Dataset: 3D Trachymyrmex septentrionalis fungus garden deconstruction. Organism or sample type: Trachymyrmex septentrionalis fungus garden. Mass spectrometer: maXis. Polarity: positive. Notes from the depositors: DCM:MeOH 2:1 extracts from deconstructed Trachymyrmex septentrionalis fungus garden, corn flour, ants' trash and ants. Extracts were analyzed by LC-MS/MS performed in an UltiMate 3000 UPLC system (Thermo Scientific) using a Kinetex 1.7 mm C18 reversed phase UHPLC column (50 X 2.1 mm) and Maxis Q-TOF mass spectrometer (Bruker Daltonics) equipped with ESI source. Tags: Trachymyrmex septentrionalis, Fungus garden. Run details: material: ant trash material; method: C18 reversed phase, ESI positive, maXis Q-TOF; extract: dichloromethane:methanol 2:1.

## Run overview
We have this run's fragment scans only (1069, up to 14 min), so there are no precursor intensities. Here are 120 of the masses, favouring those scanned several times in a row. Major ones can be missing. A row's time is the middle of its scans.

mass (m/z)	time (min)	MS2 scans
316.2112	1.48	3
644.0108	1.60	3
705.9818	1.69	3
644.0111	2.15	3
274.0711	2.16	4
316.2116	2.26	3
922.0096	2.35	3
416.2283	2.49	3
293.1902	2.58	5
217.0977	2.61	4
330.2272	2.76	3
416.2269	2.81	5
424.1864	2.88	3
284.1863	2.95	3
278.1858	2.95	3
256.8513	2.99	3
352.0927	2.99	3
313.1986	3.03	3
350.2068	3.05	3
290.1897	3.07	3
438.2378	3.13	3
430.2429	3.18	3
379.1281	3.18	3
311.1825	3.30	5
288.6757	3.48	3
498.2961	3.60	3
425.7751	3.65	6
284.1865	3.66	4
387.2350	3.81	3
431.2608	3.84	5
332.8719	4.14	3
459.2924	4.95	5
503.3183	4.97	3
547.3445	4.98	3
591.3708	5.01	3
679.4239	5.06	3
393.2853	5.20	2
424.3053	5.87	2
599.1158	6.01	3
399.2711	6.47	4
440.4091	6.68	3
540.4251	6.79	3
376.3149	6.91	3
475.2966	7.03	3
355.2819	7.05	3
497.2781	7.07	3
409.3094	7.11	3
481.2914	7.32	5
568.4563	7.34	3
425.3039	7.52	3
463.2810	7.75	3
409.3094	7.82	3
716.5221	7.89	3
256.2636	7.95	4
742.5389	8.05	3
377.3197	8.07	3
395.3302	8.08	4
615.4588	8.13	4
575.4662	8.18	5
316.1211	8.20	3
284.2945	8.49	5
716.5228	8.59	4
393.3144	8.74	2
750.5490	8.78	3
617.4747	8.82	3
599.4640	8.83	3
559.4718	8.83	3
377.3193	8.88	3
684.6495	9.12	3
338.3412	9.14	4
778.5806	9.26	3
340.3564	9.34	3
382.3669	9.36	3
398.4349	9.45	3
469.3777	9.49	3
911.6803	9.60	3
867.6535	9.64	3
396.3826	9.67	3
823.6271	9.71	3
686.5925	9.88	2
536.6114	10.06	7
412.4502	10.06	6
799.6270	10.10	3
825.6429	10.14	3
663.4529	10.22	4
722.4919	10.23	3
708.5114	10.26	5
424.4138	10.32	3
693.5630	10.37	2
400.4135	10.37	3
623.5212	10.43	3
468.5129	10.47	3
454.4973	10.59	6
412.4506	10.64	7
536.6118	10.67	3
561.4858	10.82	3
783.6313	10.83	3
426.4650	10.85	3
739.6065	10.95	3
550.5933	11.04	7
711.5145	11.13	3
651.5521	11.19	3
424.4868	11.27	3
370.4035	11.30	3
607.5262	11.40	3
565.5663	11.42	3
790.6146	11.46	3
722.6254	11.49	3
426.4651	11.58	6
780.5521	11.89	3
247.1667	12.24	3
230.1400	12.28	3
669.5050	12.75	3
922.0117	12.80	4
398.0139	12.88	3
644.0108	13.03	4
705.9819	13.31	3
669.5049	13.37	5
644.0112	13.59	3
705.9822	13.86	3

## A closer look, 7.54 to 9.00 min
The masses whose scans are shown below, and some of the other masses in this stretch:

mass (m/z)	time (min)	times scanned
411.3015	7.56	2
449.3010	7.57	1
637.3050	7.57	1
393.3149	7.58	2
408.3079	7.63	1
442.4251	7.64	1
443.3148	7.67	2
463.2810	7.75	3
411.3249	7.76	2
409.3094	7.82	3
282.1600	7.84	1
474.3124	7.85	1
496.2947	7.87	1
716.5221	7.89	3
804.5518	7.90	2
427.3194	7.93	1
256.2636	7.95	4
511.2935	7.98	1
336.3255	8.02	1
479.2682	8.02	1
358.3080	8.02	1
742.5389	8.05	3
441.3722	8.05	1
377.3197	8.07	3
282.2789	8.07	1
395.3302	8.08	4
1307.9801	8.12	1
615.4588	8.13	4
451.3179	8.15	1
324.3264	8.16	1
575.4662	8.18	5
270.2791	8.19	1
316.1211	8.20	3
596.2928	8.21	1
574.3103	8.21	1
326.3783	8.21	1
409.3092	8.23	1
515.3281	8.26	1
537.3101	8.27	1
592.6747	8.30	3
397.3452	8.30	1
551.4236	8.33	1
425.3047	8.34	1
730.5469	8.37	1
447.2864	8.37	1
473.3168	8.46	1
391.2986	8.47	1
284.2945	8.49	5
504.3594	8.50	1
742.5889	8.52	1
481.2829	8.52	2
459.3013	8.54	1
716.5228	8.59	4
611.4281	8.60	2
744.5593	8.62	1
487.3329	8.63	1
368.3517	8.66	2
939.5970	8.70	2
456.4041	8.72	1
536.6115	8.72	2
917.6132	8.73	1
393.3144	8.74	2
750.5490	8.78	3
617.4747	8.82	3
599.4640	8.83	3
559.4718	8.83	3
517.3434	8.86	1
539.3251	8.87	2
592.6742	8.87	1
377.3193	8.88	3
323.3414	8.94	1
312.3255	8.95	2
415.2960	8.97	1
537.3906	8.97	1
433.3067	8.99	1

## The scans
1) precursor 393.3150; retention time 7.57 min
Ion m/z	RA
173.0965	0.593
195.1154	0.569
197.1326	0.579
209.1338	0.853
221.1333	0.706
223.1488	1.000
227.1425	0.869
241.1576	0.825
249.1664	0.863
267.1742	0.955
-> Best ion formula, uncertain: C28H41O+.
Assigned peaks: 173.0965: C12H13O+ | 195.1154: C15H15+ loss of C13H26O | 197.1326: C15H17+ loss of C13H24O | 209.1338: C16H17+ loss of C12H24O | 221.1333: C17H17+ loss of C11H24O | 223.1488: C17H19+ loss of C11H22O | 227.1425: C16H19O+ loss of C12H22 | 241.1576: C17H21O+ loss of C11H20 | 267.1742: C19H23O+ loss of C9H18

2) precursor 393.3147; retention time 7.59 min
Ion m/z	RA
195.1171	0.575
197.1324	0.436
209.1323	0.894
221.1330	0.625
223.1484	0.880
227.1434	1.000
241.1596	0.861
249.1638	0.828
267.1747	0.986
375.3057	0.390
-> Best ion formula, uncertain: C28H41O+.
Assigned peaks: 195.1171: C15H15+ loss of C13H26O | 197.1324: C15H17+ loss of C13H24O | 209.1323: C16H17+ loss of C12H24O | 221.1330: C17H17+ loss of C11H24O | 223.1484: C17H19+ loss of C11H22O | 227.1434: C16H19O+ loss of C12H22 | 241.1596: C17H21O+ loss of C11H20 | 249.1638: C19H21+ loss of C9H20O | 267.1747: C19H23O+ loss of C9H18 | 375.3057: C28H39+ loss of H2O

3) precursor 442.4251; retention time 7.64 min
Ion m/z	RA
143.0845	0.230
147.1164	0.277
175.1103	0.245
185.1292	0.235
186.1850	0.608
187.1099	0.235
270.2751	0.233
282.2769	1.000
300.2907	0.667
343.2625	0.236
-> Best ion formula, uncertain: C27H56NO3+.

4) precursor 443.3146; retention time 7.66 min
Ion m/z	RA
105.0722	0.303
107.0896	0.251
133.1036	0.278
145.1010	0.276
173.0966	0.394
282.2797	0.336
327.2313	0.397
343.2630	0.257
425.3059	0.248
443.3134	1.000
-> Ion formula C28H43O4+; adduct and structure open.
Assigned peaks: 145.1010: C11H13+ | 173.0966: C12H13O+ | 327.2313: C22H31O2+ loss of C6H12O2 | 343.2630: C23H35O2+ loss of C5H8O2 | 425.3059: C28H41O3+ loss of H2O | 443.3134: C28H43O4+ precursor

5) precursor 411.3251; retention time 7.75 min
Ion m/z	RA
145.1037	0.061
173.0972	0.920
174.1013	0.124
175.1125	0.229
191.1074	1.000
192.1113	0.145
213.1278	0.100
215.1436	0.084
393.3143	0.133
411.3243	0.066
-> Ion formula C28H43O2+; adduct and structure open. Class: Steroids and steroid derivatives.
Assigned peaks: 173.0972: C12H13O+ | 175.1125: C12H15O+ | 191.1074: C12H15O2+ | 213.1278: C15H17O+ loss of C13H26O | 215.1436: C15H19O+ loss of C13H24O | 393.3143: C28H41O+ loss of H2O | 411.3243: C28H43O2+ precursor

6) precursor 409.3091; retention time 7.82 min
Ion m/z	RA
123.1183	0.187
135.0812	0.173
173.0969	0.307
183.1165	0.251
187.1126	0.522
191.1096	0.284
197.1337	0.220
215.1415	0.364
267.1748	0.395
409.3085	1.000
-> Ion formula C28H41O2+; adduct and structure open.
Assigned peaks: 135.0812: C9H11O+ | 173.0969: C12H13O+ | 183.1165: C14H15+ | 187.1126: C13H15O+ | 197.1337: C15H17+ | 215.1415: C15H19O+ loss of C13H22O | 267.1748: C19H23O+ loss of C9H18O | 409.3085: C28H41O2+ precursor

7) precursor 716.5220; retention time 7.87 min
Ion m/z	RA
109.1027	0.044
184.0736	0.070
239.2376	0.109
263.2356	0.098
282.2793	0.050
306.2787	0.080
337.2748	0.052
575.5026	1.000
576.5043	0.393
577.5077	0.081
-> Ion formula C39H75NO8P+; adduct and structure open. Class: Glycerophospholipids.
Assigned peaks: 184.0736: C5H15NO4P+ | 239.2376: C16H31O+ | 263.2356: C18H31O+ | 282.2793: C18H36NO+ | 306.2787: C20H36NO+ | 337.2748: C21H37O3+ | 575.5026: C37H67O4+ loss of C2H8NO4P

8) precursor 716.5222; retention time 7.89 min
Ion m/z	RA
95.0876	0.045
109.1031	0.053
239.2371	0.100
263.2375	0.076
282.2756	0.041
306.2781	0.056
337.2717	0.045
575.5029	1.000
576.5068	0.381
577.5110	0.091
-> Lipid: PE 34:2 (C39H74NO8P, [M+H]+).
Assigned peaks: 239.2371: C16H31O+ | 263.2375: C18H31O+ | 306.2781: C20H36NO+ | 337.2717: C21H37O3+ | 575.5029: C37H67O4+ loss of C2H8NO4P

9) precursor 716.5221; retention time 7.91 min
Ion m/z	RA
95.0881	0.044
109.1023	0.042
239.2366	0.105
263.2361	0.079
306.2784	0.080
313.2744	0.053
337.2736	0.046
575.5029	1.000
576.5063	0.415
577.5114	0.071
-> [M+H]+ of PE 34:2, C39H74NO8P (rule-based lipid annotation). Only the total of carbons and double bonds is known.
Assigned peaks: 239.2366: C16H31O+ | 263.2361: C18H31O+ | 306.2784: C20H36NO+ | 313.2744: C19H37O3+ | 337.2736: C21H37O3+ | 575.5029: C37H67O4+ loss of C2H8NO4P

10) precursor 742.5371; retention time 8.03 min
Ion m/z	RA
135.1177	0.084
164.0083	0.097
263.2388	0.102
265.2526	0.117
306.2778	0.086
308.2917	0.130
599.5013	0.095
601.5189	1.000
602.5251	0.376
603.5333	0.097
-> Ion formula C41H77NO8P+; adduct and structure open. Class: Glycerophospholipids.
Assigned peaks: 135.1177: C10H15+ | 265.2526: C18H33O+ | 306.2778: C20H36NO+ | 599.5013: C39H67O4+ | 601.5189: C39H69O4+ loss of C2H8NO4P | 603.5333: C39H71O4+ loss of C2H6NO4P

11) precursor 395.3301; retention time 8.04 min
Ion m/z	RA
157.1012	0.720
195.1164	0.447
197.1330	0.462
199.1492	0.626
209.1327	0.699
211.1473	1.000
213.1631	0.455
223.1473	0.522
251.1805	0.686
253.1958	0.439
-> Ion formula C28H43O+; adduct and structure open. Class: Steroids and steroid derivatives.
Assigned peaks: 157.1012: C12H13+ | 195.1164: C15H15+ | 197.1330: C15H17+ loss of C13H26O | 199.1492: C15H19+ loss of C13H24O | 209.1327: C16H17+ loss of C12H26O | 211.1473: C16H19+ loss of C12H24O | 213.1631: C16H21+ loss of C12H22O | 223.1473: C17H19+ loss of C11H24O | 251.1805: C19H23+ loss of C9H20O | 253.1958: C19H25+ loss of C9H18O

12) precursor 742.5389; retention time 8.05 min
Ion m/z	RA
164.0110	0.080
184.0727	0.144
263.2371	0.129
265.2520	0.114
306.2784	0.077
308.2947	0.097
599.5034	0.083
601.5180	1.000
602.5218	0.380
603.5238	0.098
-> Ion formula C41H77NO8P+; adduct and structure open. Class: Glycerophospholipids.
Assigned peaks: 164.0110: C4H7NO4P+ | 184.0727: C5H15NO4P+ | 263.2371: C18H31O+ | 265.2520: C18H33O+ | 306.2784: C20H36NO+ | 308.2947: C20H38NO+ | 599.5034: C39H67O4+ | 601.5180: C39H69O4+ loss of C2H8NO4P

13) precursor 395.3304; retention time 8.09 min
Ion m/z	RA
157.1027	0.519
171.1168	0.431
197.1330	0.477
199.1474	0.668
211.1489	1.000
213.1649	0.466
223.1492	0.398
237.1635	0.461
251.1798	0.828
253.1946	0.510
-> Ion formula C28H43O+; adduct and structure open.
Assigned peaks: 171.1168: C13H15+ | 197.1330: C15H17+ loss of C13H26O | 199.1474: C15H19+ loss of C13H24O | 211.1489: C16H19+ loss of C12H24O | 213.1649: C16H21+ loss of C12H22O | 223.1492: C17H19+ loss of C11H24O | 237.1635: C18H21+ loss of C10H22O | 251.1798: C19H23+ loss of C9H20O | 253.1946: C19H25+ loss of C9H18O

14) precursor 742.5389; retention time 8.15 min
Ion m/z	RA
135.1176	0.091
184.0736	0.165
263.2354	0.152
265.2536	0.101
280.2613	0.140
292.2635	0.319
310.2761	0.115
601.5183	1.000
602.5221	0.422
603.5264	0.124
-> Ion formula C41H77NO8P+; adduct and structure open.
Assigned peaks: 135.1176: C10H15+ | 184.0736: C5H15NO4P+ | 263.2354: C18H31O+ | 265.2536: C18H33O+ | 292.2635: C19H34NO+ | 310.2761: C19H36NO2+ | 601.5183: C39H69O4+ loss of C2H8NO4P

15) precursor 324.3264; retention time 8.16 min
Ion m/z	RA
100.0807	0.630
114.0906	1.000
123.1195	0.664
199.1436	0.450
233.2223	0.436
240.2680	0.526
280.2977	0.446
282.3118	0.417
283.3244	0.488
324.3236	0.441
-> Best ion formula, uncertain: C21H42NO+. Some main peaks are unassigned, so the spectrum may be mixed.

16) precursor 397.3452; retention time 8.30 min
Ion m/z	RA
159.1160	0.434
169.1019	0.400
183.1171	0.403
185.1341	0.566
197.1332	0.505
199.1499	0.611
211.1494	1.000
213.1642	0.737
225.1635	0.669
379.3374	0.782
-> Ion formula C28H45O+; adduct and structure open. Class: Steroids and steroid derivatives.
Assigned peaks: 159.1160: C12H15+ | 169.1019: C13H13+ | 183.1171: C14H15+ | 197.1332: C15H17+ | 211.1494: C16H19+ loss of C12H26O | 213.1642: C16H21+ loss of C12H24O | 225.1635: C17H21+ loss of C11H24O | 379.3374: C28H43+ loss of H2O

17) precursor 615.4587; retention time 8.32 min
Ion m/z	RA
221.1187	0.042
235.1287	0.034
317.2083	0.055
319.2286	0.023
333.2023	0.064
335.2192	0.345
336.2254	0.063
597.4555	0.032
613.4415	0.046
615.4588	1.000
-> Likely formula C36H64O6 ([M+Na]+, ion C36H64NaO6+). Class: Fatty Acyls.
Assigned peaks: 221.1187: C13H17O3+ | 317.2083: C18H30NaO3+ | 319.2286: C20H31O3+ | 333.2023: C18H30NaO4+ | 335.2192: C18H32NaO4+ | 615.4588: C36H64NaO6+ precursor

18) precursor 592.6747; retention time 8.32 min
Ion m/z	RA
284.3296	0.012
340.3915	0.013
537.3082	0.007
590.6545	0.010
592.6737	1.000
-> Ion formula C41H86N+; adduct and structure open.
Ranked candidates: butyl-methyl-dioctadecylazanium, CCCCCCCCCCCCCCCCCC[N+](C)(CCCC)CCCCCCCCCCCCCCCCCC as [M]+ (15%) | N-methyl-N-octadecyl-4-octyltetradecan-1-amine, CCCCCCCCCCCCCCCCCCN(C)CCCC(CCCCCCCC)CCCCCCCCCC as [M+H]+ (6%) | N-methyl-N-octadecyldocosan-1-amine, CCCCCCCCCCCCCCCCCCCCCCN(C)CCCCCCCCCCCCCCCCCC as [M+H]+ (6%) | something else (73%)
Assigned peaks: 284.3296: C19H42N+ | 340.3915: C23H50N+ | 592.6737: C41H86N+ precursor

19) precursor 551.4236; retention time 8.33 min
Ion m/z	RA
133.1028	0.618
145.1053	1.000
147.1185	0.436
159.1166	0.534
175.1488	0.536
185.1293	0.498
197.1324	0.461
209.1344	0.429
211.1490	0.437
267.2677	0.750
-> Ion formula C40H55O+; adduct and structure open.

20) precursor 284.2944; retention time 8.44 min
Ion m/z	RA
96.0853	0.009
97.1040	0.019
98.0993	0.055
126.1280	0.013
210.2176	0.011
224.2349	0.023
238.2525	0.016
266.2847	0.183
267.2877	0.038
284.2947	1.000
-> Likely formula C18H37NO ([M+H]+, ion C18H38NO+).
Ranked candidates for C18H37NO [M+H]+: N-octadecylidenehydroxylamine, CCCCCCCCCCCCCCCCCC=NO (32%) | N-octadecan-2-ylidenehydroxylamine, CCCCCCCCCCCCCCCCC(C)=NO (13%) | something else (55%)
Assigned peaks: 126.1280: C8H16N+ loss of C10H22O | 238.2525: C16H32N+ loss of C2H6O | 266.2847: C18H36N+ loss of H2O | 284.2947: C18H38NO+ precursor

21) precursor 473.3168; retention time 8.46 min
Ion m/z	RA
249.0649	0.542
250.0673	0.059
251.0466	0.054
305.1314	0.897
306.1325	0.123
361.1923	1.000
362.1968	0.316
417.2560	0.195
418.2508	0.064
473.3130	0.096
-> Likely formula C29H45O3P ([M+H]+, ion C29H46O3P+). Class: Benzene and substituted derivatives.
Ranked candidates for C29H45O3P [M+H]+: CC(C)(C)c1ccc(OP(C)(=O)Oc2ccc(C(C)(C)C)cc2C(C)(C)C)c(C(C)(C)C)c1 (25%) | bis(2,4-ditert-butylphenyl) methyl phosphite, COP(Oc1ccc(C(C)(C)C)cc1C(C)(C)C)Oc1ccc(C(C)(C)C)cc1C(C)(C)C (14%) | Cc1cc(C(C)(C)C)c(OP(O)Oc2ccc(C(C)(C)C)cc2C(C)(C)C)c(C(C)(C)C)c1 (11%) | something else (50%)
Assigned peaks: 305.1314: C17H22O3P+ loss of C12H24 | 361.1923: C21H30O3P+ loss of C8H16 | 417.2560: C25H38O3P+ loss of C4H8 | 473.3130: C29H46O3P+ precursor

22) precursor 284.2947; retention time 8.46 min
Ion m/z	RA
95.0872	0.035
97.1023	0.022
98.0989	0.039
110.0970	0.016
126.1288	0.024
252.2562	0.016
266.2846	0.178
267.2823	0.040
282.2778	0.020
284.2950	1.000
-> Likely formula C18H37NO ([M+H]+, ion C18H38NO+).
Assigned peaks: 110.0970: C7H12N+ | 126.1288: C8H16N+ loss of C10H22O | 266.2846: C18H36N+ loss of H2O | 284.2950: C18H38NO+ precursor

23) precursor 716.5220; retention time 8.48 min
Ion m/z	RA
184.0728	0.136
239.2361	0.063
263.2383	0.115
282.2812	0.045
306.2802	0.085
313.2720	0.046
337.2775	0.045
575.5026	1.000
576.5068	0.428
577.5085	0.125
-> Ion formula C39H75NO8P+; adduct and structure open. Class: Glycerophospholipids.
Assigned peaks: 184.0728: C5H15NO4P+ | 239.2361: C16H31O+ | 263.2383: C18H31O+ | 306.2802: C20H36NO+ | 313.2720: C19H37O3+ | 575.5026: C37H67O4+ loss of C2H8NO4P

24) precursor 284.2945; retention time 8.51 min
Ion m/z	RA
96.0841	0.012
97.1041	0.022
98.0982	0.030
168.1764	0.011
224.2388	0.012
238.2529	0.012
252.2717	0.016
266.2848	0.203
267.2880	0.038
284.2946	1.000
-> Likely formula C18H37NO ([M+H]+, ion C18H38NO+).
Ranked candidates for C18H37NO [M+H]+: N-octadecylidenehydroxylamine, CCCCCCCCCCCCCCCCCC=NO (32%) | N-octadecan-2-ylidenehydroxylamine, CCCCCCCCCCCCCCCCC(C)=NO (13%) | something else (55%)
Assigned peaks: 224.2388: C15H30N+ loss of C3H8O | 238.2529: C16H32N+ loss of C2H6O | 266.2848: C18H36N+ loss of H2O | 284.2946: C18H38NO+ precursor

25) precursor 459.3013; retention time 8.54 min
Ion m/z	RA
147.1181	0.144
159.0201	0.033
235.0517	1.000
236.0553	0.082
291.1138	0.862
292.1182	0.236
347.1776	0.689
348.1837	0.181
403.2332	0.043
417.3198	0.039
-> Likely formula C28H43O3P ([M+H]+, ion C28H44O3P+). Class: Benzene and substituted derivatives.
Ranked candidates for C28H43O3P [M+H]+: bis(2,4-ditert-butylphenyl) hydrogen phosphite, CC(C)(C)c1ccc(OP(O)Oc2ccc(C(C)(C)C)cc2C(C)(C)C)c(C(C)(C)C)c1 (49%) | bis(3,5-ditert-butylphenyl) hydrogen phosphite, CC(C)(C)c1cc(OP(O)Oc2cc(C(C)(C)C)cc(C(C)(C)C)c2)cc(C(C)(C)C)c1 (3%) | bis(3,4-ditert-butylphenyl) hydrogen phosphite, CC(C)(C)c1ccc(OP(O)Oc2ccc(C(C)(C)C)c(C(C)(C)C)c2)cc1C(C)(C)C (3%) | something else (45%)
Assigned peaks: 235.0517: C12H12O3P+ | 291.1138: C16H20O3P+ loss of C12H24 | 347.1776: C20H28O3P+ loss of C8H16

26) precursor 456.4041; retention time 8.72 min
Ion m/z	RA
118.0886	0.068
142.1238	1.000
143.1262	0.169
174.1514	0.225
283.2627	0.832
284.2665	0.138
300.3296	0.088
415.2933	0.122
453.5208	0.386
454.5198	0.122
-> Best ion formula, uncertain: C27H54NO4+. A better scan would help confirm this.

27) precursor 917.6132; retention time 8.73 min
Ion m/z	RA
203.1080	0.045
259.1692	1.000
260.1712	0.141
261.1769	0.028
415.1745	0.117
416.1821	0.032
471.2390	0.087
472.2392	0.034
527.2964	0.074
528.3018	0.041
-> [M+H]+ of C56H84O10, probably CC(C)(C)c1cc(CCC(=O)OCC(CO)(COC(=O)CCc2cc(C(C)(C)C)c(O)c(C(C)(C)C)c2)COC(=O)CCc2cc(C(C)(C)C)c(O)c(C(C)(C)C)c2)cc(C(C)(C)C)c1O.
Ranked candidates for C56H84O10 [M+H]+: CC(C)(C)c1cc(CCC(=O)OCC(CO)(COC(=O)CCc2cc(C(C)(C)C)c(O)c(C(C)(C)C)c2)COC(=O)CCc2cc(C(C)(C)C)c(O)c(C(C)(C)C)c2)cc(C(C)(C)C)c1O (71%) | something else (29%)
Assigned peaks: 203.1080: C13H15O2+ | 259.1692: C17H23O2+ | 415.1745: C23H27O7+ | 471.2390: C27H35O7+

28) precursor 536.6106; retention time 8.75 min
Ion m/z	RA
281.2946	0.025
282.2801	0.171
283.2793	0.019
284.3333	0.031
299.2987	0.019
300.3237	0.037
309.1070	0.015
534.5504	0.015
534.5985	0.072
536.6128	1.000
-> Best ion formula, uncertain: C37H78N+. A better scan would help confirm this.

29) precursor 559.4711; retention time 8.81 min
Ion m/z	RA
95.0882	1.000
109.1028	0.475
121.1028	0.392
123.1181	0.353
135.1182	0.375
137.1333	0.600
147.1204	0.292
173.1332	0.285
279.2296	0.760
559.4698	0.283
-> Best ion formula, uncertain: C36H63O4+. A better scan would help confirm this.

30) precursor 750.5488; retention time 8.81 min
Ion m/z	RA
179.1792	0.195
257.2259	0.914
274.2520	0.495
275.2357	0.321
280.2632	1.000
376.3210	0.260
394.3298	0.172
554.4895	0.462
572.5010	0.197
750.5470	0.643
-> Likely the lipid HexCer 35:2;O3 (C41H77NO9, [M+Na]+). A better scan would help confirm this.
Assigned peaks: 179.1792: C13H23+ | 257.2259: C19H29+ | 280.2632: C18H34NO+ | 554.4895: C35H65NNaO2+ loss of C6H12O7 | 750.5470: C41H77NNaO9+ precursor

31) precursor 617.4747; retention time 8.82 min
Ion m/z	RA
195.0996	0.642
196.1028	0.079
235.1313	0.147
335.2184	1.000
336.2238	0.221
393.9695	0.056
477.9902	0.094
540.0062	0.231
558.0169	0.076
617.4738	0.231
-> Likely formula C36H66O6 ([M+Na]+, ion C36H66NaO6+). Class: Fatty Acyls.
Assigned peaks: 195.0996: C9H16NaO3+ | 335.2184: C18H32NaO4+ | 617.4738: C36H66NaO6+ precursor

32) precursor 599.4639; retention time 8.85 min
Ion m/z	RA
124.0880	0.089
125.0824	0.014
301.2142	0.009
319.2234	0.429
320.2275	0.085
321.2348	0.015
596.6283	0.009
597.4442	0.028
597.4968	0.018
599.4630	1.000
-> Likely formula C36H64O5 ([M+Na]+, ion C36H64NaO5+).
Assigned peaks: 319.2234: C18H32NaO3+ | 599.4630: C36H64NaO5+ precursor

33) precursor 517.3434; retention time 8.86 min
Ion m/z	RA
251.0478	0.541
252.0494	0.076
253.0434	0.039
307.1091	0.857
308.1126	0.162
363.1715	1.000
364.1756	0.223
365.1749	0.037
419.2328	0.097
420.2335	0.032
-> Likely formula C31H49O4P ([M+H]+, ion C31H50O4P+). Class: Organic phosphoric acids and derivatives.
Ranked candidates for C31H49O4P [M+H]+: CC(C)OP(=O)(Oc1ccc(C(C)(C)C)cc1C(C)(C)C)Oc1ccc(C(C)(C)C)cc1C(C)(C)C (in silico) (14%) | CCCOP(=O)(Oc1ccc(C(C)(C)C)cc1C(C)(C)C)Oc1ccc(C(C)(C)C)cc1C(C)(C)C (in silico) (6%) | something else (80%)
Assigned peaks: 307.1091: C16H20O4P+ | 363.1715: C20H28O4P+ loss of C11H22 | 419.2328: C24H36O4P+ loss of C7H14

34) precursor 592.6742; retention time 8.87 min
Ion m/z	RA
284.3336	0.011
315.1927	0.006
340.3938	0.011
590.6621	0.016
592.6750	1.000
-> Ion formula C41H86N+; adduct and structure open.

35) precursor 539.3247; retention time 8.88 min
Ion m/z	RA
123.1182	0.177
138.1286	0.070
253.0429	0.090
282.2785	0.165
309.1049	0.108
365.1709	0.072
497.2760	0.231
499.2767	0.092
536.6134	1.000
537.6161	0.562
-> Elutes with scan 33, and the two masses fit one molecule, C31H49O4P, as [M+H]+ there and [M+Na]+ here. That would make the ion C31H49NaO4P+.

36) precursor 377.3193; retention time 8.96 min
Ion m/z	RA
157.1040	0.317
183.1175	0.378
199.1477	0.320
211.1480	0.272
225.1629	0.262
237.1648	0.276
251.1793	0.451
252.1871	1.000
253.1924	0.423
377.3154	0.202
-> Best ion formula, uncertain: C28H41+.
Ranked candidates: CC(C)C(C)C=CC(C)C1CC=C2C3=C(CCC21C)C1(C)CCC(O)CC1=CC3 as [M+H-H2O]+ (8%) | CC(C)C(C)C=CC(C)C1CCC2C3=CC=C4C=CCCC4(C)C3=CCC21C as [M+H]+ (7%) | something else (85%)
Assigned peaks: 183.1175: C14H15+ loss of C14H26 | 199.1477: C15H19+ loss of C13H22 | 211.1480: C16H19+ loss of C12H22 | 225.1629: C17H21+ loss of C11H20 | 237.1648: C18H21+ loss of C10H20 | 251.1793: C19H23+ loss of C9H18 | 252.1871: C19H24+•

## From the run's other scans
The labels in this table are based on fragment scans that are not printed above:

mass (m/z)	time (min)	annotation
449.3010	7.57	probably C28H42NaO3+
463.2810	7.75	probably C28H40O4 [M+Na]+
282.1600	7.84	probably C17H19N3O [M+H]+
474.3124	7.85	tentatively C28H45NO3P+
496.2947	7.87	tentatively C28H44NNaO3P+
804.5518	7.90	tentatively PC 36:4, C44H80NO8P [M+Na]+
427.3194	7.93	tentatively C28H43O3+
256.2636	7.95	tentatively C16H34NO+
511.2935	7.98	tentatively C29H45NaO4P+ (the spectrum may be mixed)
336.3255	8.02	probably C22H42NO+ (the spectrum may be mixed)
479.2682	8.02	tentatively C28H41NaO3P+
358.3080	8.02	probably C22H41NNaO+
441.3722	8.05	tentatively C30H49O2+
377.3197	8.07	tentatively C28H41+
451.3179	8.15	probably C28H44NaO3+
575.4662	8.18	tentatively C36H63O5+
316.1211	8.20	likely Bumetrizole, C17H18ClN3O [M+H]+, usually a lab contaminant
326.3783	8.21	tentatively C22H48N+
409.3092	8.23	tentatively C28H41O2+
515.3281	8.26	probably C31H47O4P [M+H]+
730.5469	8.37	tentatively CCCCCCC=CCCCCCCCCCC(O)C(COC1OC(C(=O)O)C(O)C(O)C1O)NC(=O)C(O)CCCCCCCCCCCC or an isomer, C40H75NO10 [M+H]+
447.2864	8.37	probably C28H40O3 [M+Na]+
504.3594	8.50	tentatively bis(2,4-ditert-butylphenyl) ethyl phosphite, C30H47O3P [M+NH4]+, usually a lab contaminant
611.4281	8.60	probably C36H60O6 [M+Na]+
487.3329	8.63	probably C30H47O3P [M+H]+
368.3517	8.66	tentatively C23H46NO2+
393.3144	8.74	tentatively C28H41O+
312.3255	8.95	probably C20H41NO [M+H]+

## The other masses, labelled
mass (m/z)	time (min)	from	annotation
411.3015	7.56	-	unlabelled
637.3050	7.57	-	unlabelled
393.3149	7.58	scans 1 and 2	tentatively C28H41O+
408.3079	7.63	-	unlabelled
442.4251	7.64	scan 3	tentatively C27H56NO3+
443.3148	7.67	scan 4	C28H43O4+
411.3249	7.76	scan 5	C28H43O2+
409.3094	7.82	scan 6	C28H41O2+
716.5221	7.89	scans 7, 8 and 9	PE 34:2, C39H74NO8P [M+H]+
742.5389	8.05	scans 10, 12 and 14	C41H77NO8P+
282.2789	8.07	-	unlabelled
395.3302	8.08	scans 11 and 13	C28H43O+
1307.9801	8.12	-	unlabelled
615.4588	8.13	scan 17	probably C36H64O6 [M+Na]+
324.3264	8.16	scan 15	tentatively C21H42NO+ (the spectrum may be mixed)
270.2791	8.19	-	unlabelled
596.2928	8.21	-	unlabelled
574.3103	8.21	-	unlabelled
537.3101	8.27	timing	probably [M+Na]+ of the molecule that gives 515.3281 (C31H47O4P)
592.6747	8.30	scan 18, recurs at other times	C41H86N+ (perhaps background, or a peak's tail)
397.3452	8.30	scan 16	C28H45O+
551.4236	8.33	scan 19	probably C40H55O+
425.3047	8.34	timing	probably [M+H]+ of the molecule that gives 447.2864 (C28H40O3)
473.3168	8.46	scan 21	probably C29H45O3P [M+H]+
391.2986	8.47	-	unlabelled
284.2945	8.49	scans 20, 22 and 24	probably C18H37NO [M+H]+
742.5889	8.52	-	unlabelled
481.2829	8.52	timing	probably [M+Na]+ of the molecule that gives 459.3013 (C28H43O3P)
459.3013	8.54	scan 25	probably C28H43O3P [M+H]+
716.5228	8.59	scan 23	C39H75NO8P+
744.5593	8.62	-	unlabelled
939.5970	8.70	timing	probably [M+Na]+ of the molecule that gives 917.6132 (C56H84O10), usually a lab contaminant
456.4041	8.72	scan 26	tentatively C27H54NO4+
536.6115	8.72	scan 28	tentatively C37H78N+
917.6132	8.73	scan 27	likely CC(C)(C)c1cc(CCC(=O)OCC(CO)(COC(=O)CCc2cc(C(C)(C)C)c(O)c(C(C)(C)C)c2)COC(=O)CCc2cc(C(C)(C)C)c(O)c(C(C)(C)C)c2)cc(C(C)(C)C)c1O, C56H84O10 [M+H]+, usually a lab contaminant
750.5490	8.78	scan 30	likely HexCer 35:2;O3, C41H77NO9 [M+Na]+
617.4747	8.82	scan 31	probably C36H66O6 [M+Na]+
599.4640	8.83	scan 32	probably C36H64O5 [M+Na]+
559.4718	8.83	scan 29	tentatively C36H63O4+
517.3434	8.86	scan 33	probably C31H49O4P [M+H]+
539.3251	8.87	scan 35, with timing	probably [M+Na]+ of the molecule that gives 517.3434 (C31H49O4P)
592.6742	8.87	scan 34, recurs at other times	probably C41H86N+ (perhaps background, or a peak's tail)
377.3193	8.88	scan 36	tentatively C28H41+
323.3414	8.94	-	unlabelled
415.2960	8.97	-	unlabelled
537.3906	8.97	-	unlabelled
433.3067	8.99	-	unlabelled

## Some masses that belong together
- At 8.26 min, 2 masses probably come from one molecule, C31H47O4P: 515.3281 [M+H]+ and 537.3101 [M+Na]+.
- At 8.37 min, 2 masses probably come from one molecule, C28H40O3: 447.2864 [M+Na]+ and 425.3047 [M+H]+.
- At 8.54 min, 2 masses probably come from one molecule, C28H43O3P: 459.3013 [M+H]+ and 481.2829 [M+Na]+.
- At 8.73 min, 2 masses probably come from one molecule, likely CC(C)(C)c1cc(CCC(=O)OCC(CO)(COC(=O)CCc2cc(C(C)(C)C)c(O)c(C(C)(C)C)c2)COC(=O)CCc2cc(C(C)(C)C)c(O)c(C(C)(C)C)c2)cc(C(C)(C)C)c1O (C56H84O10), usually a lab contaminant: 917.6132 [M+H]+ and 939.5970 [M+Na]+.
- At 8.86 min, 2 masses probably come from one molecule, C31H49O4P: 517.3434 [M+H]+ and 539.3251 [M+Na]+.